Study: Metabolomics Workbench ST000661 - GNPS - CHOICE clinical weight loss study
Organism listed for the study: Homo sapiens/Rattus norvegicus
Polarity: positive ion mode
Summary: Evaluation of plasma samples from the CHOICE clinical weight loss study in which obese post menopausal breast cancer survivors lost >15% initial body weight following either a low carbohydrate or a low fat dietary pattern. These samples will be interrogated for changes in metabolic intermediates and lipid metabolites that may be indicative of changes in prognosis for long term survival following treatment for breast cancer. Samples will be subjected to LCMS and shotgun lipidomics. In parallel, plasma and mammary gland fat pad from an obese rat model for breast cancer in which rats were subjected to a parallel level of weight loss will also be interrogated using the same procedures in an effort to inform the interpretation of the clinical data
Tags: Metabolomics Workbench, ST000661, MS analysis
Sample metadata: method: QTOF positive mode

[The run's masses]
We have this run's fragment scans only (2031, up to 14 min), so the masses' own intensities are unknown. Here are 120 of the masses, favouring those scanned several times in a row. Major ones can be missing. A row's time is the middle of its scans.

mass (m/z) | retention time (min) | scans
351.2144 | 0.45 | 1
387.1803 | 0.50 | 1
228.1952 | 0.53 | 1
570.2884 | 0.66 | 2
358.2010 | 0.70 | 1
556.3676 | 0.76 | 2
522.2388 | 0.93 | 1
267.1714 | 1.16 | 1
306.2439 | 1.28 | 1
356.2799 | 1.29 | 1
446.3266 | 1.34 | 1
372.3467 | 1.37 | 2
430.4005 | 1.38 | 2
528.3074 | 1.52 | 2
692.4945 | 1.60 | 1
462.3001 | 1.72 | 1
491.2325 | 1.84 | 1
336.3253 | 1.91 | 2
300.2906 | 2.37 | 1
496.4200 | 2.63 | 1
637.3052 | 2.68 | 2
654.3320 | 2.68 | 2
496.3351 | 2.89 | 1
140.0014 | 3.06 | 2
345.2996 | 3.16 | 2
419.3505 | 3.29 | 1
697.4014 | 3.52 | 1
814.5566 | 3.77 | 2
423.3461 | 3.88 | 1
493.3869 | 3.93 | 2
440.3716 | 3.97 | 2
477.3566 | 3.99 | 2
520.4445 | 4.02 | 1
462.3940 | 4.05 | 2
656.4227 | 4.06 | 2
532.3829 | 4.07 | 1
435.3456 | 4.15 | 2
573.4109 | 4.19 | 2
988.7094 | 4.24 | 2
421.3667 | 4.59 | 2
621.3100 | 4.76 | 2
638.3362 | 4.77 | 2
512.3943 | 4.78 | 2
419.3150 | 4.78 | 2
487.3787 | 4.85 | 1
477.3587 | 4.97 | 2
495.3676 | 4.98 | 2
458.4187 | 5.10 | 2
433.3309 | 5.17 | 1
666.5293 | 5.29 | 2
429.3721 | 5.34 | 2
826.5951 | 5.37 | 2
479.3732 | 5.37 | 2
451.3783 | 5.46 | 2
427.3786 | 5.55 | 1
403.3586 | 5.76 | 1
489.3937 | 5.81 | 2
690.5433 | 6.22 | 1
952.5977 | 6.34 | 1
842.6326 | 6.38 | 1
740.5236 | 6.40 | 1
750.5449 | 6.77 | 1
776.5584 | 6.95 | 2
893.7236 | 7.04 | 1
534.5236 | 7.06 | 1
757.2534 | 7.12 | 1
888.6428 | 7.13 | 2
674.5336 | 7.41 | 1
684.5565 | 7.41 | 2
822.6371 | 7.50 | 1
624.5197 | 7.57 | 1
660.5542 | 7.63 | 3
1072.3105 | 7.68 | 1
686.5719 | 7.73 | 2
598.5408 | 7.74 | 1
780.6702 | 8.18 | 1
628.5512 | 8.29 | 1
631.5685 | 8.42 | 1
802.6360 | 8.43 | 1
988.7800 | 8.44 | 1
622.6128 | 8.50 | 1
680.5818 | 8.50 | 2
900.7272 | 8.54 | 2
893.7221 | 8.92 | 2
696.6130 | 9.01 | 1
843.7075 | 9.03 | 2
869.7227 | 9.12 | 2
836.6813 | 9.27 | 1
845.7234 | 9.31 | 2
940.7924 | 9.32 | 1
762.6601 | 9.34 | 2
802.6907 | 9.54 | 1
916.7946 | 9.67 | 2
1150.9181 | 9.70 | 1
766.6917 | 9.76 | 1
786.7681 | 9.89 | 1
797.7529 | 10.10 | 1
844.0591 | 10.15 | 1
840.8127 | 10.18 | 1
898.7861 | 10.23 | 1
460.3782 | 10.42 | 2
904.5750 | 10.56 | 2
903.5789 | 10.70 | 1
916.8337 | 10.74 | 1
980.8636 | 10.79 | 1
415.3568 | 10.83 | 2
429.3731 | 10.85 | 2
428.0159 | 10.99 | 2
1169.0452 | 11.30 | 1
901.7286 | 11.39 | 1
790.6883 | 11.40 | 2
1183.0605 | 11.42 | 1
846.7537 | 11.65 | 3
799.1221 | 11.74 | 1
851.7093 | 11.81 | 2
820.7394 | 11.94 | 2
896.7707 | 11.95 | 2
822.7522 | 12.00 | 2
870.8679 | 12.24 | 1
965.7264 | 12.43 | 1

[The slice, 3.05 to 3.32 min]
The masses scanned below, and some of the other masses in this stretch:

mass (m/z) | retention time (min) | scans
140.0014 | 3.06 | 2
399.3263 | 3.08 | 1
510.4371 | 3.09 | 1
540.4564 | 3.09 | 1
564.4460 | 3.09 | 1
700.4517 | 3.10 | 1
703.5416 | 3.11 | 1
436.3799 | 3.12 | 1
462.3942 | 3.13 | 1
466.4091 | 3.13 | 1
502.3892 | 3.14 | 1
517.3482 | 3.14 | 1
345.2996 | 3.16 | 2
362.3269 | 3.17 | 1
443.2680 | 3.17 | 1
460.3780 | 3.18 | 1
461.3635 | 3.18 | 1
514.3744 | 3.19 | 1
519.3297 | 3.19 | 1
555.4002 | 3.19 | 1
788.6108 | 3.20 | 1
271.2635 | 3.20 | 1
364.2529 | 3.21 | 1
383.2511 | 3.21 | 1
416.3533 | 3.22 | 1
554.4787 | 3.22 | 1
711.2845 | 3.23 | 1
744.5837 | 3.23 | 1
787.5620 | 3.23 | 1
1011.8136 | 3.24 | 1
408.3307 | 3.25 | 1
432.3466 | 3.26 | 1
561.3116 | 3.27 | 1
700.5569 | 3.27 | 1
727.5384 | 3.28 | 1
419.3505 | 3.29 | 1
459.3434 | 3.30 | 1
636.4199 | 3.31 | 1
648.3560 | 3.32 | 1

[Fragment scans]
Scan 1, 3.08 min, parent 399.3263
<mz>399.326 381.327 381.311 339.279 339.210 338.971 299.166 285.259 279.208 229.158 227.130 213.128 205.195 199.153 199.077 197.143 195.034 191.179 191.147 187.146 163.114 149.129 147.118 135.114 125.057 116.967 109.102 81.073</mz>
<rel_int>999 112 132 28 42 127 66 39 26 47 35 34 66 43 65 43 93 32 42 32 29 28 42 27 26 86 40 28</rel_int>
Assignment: Ion formula probably C27H43O2+.

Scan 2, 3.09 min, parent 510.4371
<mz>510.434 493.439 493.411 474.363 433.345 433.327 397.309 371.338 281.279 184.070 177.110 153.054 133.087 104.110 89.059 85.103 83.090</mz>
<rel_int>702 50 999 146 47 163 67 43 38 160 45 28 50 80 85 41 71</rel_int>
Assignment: Mass differences fit NH3 to 493.411. Low-mass fragments fit 89.059 C4H9O2+. No formula scored well. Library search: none.

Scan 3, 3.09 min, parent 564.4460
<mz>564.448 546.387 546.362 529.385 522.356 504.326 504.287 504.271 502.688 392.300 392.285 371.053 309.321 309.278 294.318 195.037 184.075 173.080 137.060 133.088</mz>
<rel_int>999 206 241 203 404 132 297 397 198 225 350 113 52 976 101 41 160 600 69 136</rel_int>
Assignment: Ion formula probably C30H62NO8+. This scan alone may not settle the call.

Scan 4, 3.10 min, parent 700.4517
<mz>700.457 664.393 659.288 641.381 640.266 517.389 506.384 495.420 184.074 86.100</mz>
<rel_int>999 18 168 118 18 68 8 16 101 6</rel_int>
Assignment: Ion formula probably C35H68NNaO9P+.
Peaks:
  700.457 = C35H68NNaO9P+ precursor
  641.381 = C32H59NaO9P+ loss of C3H9N

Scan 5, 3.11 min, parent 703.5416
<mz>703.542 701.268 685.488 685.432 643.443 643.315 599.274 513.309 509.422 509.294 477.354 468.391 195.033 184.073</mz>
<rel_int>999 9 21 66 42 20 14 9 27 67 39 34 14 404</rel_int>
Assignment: A weak lead: SM 33:2;O3, C38H75N2O7P, [M+H]+. This scan alone may not settle the call.
Peaks:
  703.542 = C38H76N2O7P+ precursor
  184.073 = C5H15NO4P+

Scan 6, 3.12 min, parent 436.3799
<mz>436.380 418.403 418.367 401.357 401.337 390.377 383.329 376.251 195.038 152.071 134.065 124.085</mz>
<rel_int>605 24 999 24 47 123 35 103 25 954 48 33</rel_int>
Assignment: Composition C27H50NO3+; not identified further.
Peaks:
  436.380 = C27H50NO3+ precursor
  418.367 = C27H48NO2+ loss of H2O
  152.071 = C8H10NO2+

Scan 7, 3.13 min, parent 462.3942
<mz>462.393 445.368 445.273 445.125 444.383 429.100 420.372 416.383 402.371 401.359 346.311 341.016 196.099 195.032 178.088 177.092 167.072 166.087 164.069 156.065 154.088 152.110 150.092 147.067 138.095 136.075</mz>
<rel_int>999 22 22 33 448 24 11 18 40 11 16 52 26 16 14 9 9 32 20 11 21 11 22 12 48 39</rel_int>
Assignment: Composition C29H52NO3+; not identified further.
Peaks:
  462.393 = C29H52NO3+ precursor
  445.368 = C29H49O3+ loss of NH3
  444.383 = C29H50NO2+ loss of H2O
  166.087 = C9H12NO2+
  150.092 = C9H12NO+
  136.075 = C8H10NO+

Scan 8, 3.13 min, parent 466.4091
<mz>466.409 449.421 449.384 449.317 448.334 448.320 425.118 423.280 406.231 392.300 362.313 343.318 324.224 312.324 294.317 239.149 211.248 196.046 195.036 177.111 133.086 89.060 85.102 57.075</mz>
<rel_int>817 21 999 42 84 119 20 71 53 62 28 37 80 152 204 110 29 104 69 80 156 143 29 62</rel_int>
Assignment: Ion C25H56NO6+, likely [M+NH4]+ of C25H52O6; structure open. This scan alone may not settle the call.
Peaks:
  466.409 = C25H56NO6+ precursor
  449.384 = C25H53O6+ loss of NH3
  239.149 = C10H23O6+
Possible structures for C25H52O6 [M+NH4]+ (probability):
  CCCCCCCCCCCCCCCOCCOCCOCCOCCOCCO, p=0.40
  other, p=0.60

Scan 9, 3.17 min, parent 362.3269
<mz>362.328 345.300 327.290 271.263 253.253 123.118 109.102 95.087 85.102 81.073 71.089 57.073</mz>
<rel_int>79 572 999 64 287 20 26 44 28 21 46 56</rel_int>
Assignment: Probably MG 17:0, C20H40O4, as [M+NH4]+.
Peaks:
  362.328 = C20H44NO4+ precursor
  345.300 = C20H41O4+ loss of NH3
  327.290 = C20H39O3+ loss of H2O + NH3
  271.263 = C17H35O2+ loss of C3H9NO2
  253.253 = C17H33O+

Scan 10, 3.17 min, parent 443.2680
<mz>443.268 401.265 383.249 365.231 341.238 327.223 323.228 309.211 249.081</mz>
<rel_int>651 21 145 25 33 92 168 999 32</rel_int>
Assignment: Mass differences fit C2H4O2 to 383.249. Formula candidates: C21H39N4O4S+ 0.10. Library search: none.

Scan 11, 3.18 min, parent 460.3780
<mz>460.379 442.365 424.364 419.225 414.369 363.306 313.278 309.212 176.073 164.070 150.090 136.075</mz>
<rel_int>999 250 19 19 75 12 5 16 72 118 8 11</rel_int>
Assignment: Ion formula probably C29H50NO3+. Another ion of the same compound would help confirm this.

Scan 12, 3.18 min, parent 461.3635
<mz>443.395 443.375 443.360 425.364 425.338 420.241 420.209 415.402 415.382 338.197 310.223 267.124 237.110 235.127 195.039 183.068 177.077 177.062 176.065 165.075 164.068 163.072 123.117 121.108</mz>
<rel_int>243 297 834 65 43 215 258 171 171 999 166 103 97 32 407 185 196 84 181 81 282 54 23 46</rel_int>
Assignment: Ion formula probably C29H49O4+. This scan alone may not settle the call.

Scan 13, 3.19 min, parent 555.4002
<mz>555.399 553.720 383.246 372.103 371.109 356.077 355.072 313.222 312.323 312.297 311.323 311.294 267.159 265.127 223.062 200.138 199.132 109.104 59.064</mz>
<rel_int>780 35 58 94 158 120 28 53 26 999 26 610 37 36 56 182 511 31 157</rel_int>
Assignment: Ion formula probably C30H55N2O7+. Another ion of the same compound would help confirm this.

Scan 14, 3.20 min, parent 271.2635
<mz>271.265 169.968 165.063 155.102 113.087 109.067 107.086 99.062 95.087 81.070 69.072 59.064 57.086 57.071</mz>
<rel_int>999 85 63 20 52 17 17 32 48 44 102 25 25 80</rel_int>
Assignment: Ion C17H35O2+, likely [M+H]+ of C17H34O2; structure open.

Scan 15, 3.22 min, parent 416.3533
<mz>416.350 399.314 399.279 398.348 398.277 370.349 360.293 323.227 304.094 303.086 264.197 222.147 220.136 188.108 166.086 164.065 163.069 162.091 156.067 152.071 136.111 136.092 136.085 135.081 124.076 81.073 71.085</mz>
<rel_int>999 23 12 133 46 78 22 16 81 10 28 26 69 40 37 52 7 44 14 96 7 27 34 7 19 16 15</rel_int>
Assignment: Ion formula probably C27H46NO2+.

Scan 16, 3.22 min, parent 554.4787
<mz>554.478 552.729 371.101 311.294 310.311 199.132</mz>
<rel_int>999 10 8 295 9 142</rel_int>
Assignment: Ion formula probably C33H64NO5+.
Peaks:
  554.478 = C33H64NO5+ precursor
  311.294 = C20H39O2+

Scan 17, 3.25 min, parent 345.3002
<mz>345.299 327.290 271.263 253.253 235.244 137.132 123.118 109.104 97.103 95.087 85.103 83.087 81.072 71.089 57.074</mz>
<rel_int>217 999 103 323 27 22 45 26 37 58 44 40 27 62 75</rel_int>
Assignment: Elutes with scan 9, and the two masses fit one molecule, C20H40O4, as [M+NH4]+ there and [M+H]+ here. Probably MG 17:0, C20H40O4, as [M+H]+. This scan alone may not settle the call.
Peaks:
  345.299 = C20H41O4+ precursor
  327.290 = C20H39O3+ loss of H2O
  271.263 = C17H35O2+ loss of C3H6O2
  253.253 = C17H33O+ loss of C3H8O3

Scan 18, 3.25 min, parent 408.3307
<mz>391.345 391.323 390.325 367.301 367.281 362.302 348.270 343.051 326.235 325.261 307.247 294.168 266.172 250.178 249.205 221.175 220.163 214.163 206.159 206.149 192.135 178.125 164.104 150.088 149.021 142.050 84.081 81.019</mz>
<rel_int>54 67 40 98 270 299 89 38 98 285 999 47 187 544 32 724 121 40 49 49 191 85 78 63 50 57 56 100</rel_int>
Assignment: Low-mass fragments fit 142.050 C6H8NO3+, 84.081 C5H10N+. Formula candidates: C21H46NO6+ 0.14. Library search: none.

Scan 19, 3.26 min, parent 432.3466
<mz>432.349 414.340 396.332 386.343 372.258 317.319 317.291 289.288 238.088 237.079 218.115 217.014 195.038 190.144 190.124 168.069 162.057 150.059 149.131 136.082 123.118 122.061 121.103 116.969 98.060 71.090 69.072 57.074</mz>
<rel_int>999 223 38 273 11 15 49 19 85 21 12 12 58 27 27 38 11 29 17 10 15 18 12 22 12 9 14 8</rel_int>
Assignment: Ion formula probably C27H46NO3+.

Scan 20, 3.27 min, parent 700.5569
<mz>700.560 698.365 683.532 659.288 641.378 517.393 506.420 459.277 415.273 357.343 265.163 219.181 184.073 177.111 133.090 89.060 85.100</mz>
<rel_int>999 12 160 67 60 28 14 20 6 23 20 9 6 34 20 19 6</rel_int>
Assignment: Mass differences fit NH3 to 683.532. Low-mass fragments fit 89.060 C4H9O2+. No formula scored well. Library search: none.

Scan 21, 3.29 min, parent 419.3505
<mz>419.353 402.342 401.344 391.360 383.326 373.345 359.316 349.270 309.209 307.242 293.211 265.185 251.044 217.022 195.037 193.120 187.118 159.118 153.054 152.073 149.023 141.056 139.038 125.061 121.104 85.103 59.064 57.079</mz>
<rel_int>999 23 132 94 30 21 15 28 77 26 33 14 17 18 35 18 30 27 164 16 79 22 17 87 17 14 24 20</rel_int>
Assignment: Ion formula probably C27H47O3+.

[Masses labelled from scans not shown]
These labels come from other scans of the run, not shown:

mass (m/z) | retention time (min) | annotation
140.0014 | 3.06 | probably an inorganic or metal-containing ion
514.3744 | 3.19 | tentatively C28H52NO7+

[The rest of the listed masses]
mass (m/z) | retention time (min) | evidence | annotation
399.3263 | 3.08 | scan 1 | tentatively C27H43O2+
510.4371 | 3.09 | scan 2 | unknown
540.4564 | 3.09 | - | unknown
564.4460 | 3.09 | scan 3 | tentatively C30H62NO8+
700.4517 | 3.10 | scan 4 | tentatively C35H68NNaO9P+
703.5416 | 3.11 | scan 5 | tentatively SM 33:2;O3, C38H75N2O7P [M+H]+
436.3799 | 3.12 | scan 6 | C27H50NO3+
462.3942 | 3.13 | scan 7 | C29H52NO3+
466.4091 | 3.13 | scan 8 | probably C25H52O6 [M+NH4]+
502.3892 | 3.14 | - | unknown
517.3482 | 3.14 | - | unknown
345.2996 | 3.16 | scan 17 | likely MG 17:0, C20H40O4 [M+H]+
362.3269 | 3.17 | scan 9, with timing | probably [M+NH4]+ of the molecule that gives 345.2996 (likely MG 17:0)
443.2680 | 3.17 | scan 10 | unknown
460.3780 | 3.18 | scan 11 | tentatively C29H50NO3+
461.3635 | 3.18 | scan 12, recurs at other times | tentatively C29H49O4+ (perhaps background, or a peak's tail)
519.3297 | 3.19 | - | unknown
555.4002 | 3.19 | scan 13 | tentatively C30H55N2O7+
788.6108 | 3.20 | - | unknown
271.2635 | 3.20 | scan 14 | probably C17H34O2 [M+H]+
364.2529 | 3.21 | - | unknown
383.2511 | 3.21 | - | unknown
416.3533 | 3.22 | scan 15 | tentatively C27H46NO2+
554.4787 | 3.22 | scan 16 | tentatively C33H64NO5+
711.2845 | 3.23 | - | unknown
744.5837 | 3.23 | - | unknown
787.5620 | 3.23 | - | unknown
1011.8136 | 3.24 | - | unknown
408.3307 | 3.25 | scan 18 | unknown
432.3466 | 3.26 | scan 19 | tentatively C27H46NO3+
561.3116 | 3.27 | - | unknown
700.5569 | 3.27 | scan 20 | unknown
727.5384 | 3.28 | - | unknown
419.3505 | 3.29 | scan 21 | tentatively C27H47O3+
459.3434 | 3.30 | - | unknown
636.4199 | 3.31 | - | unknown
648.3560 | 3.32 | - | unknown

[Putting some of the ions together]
- At 3.16 min, 2 masses probably come from one molecule, likely MG 17:0 (C20H40O4): 345.2996 [M+H]+ and 362.3269 [M+NH4]+.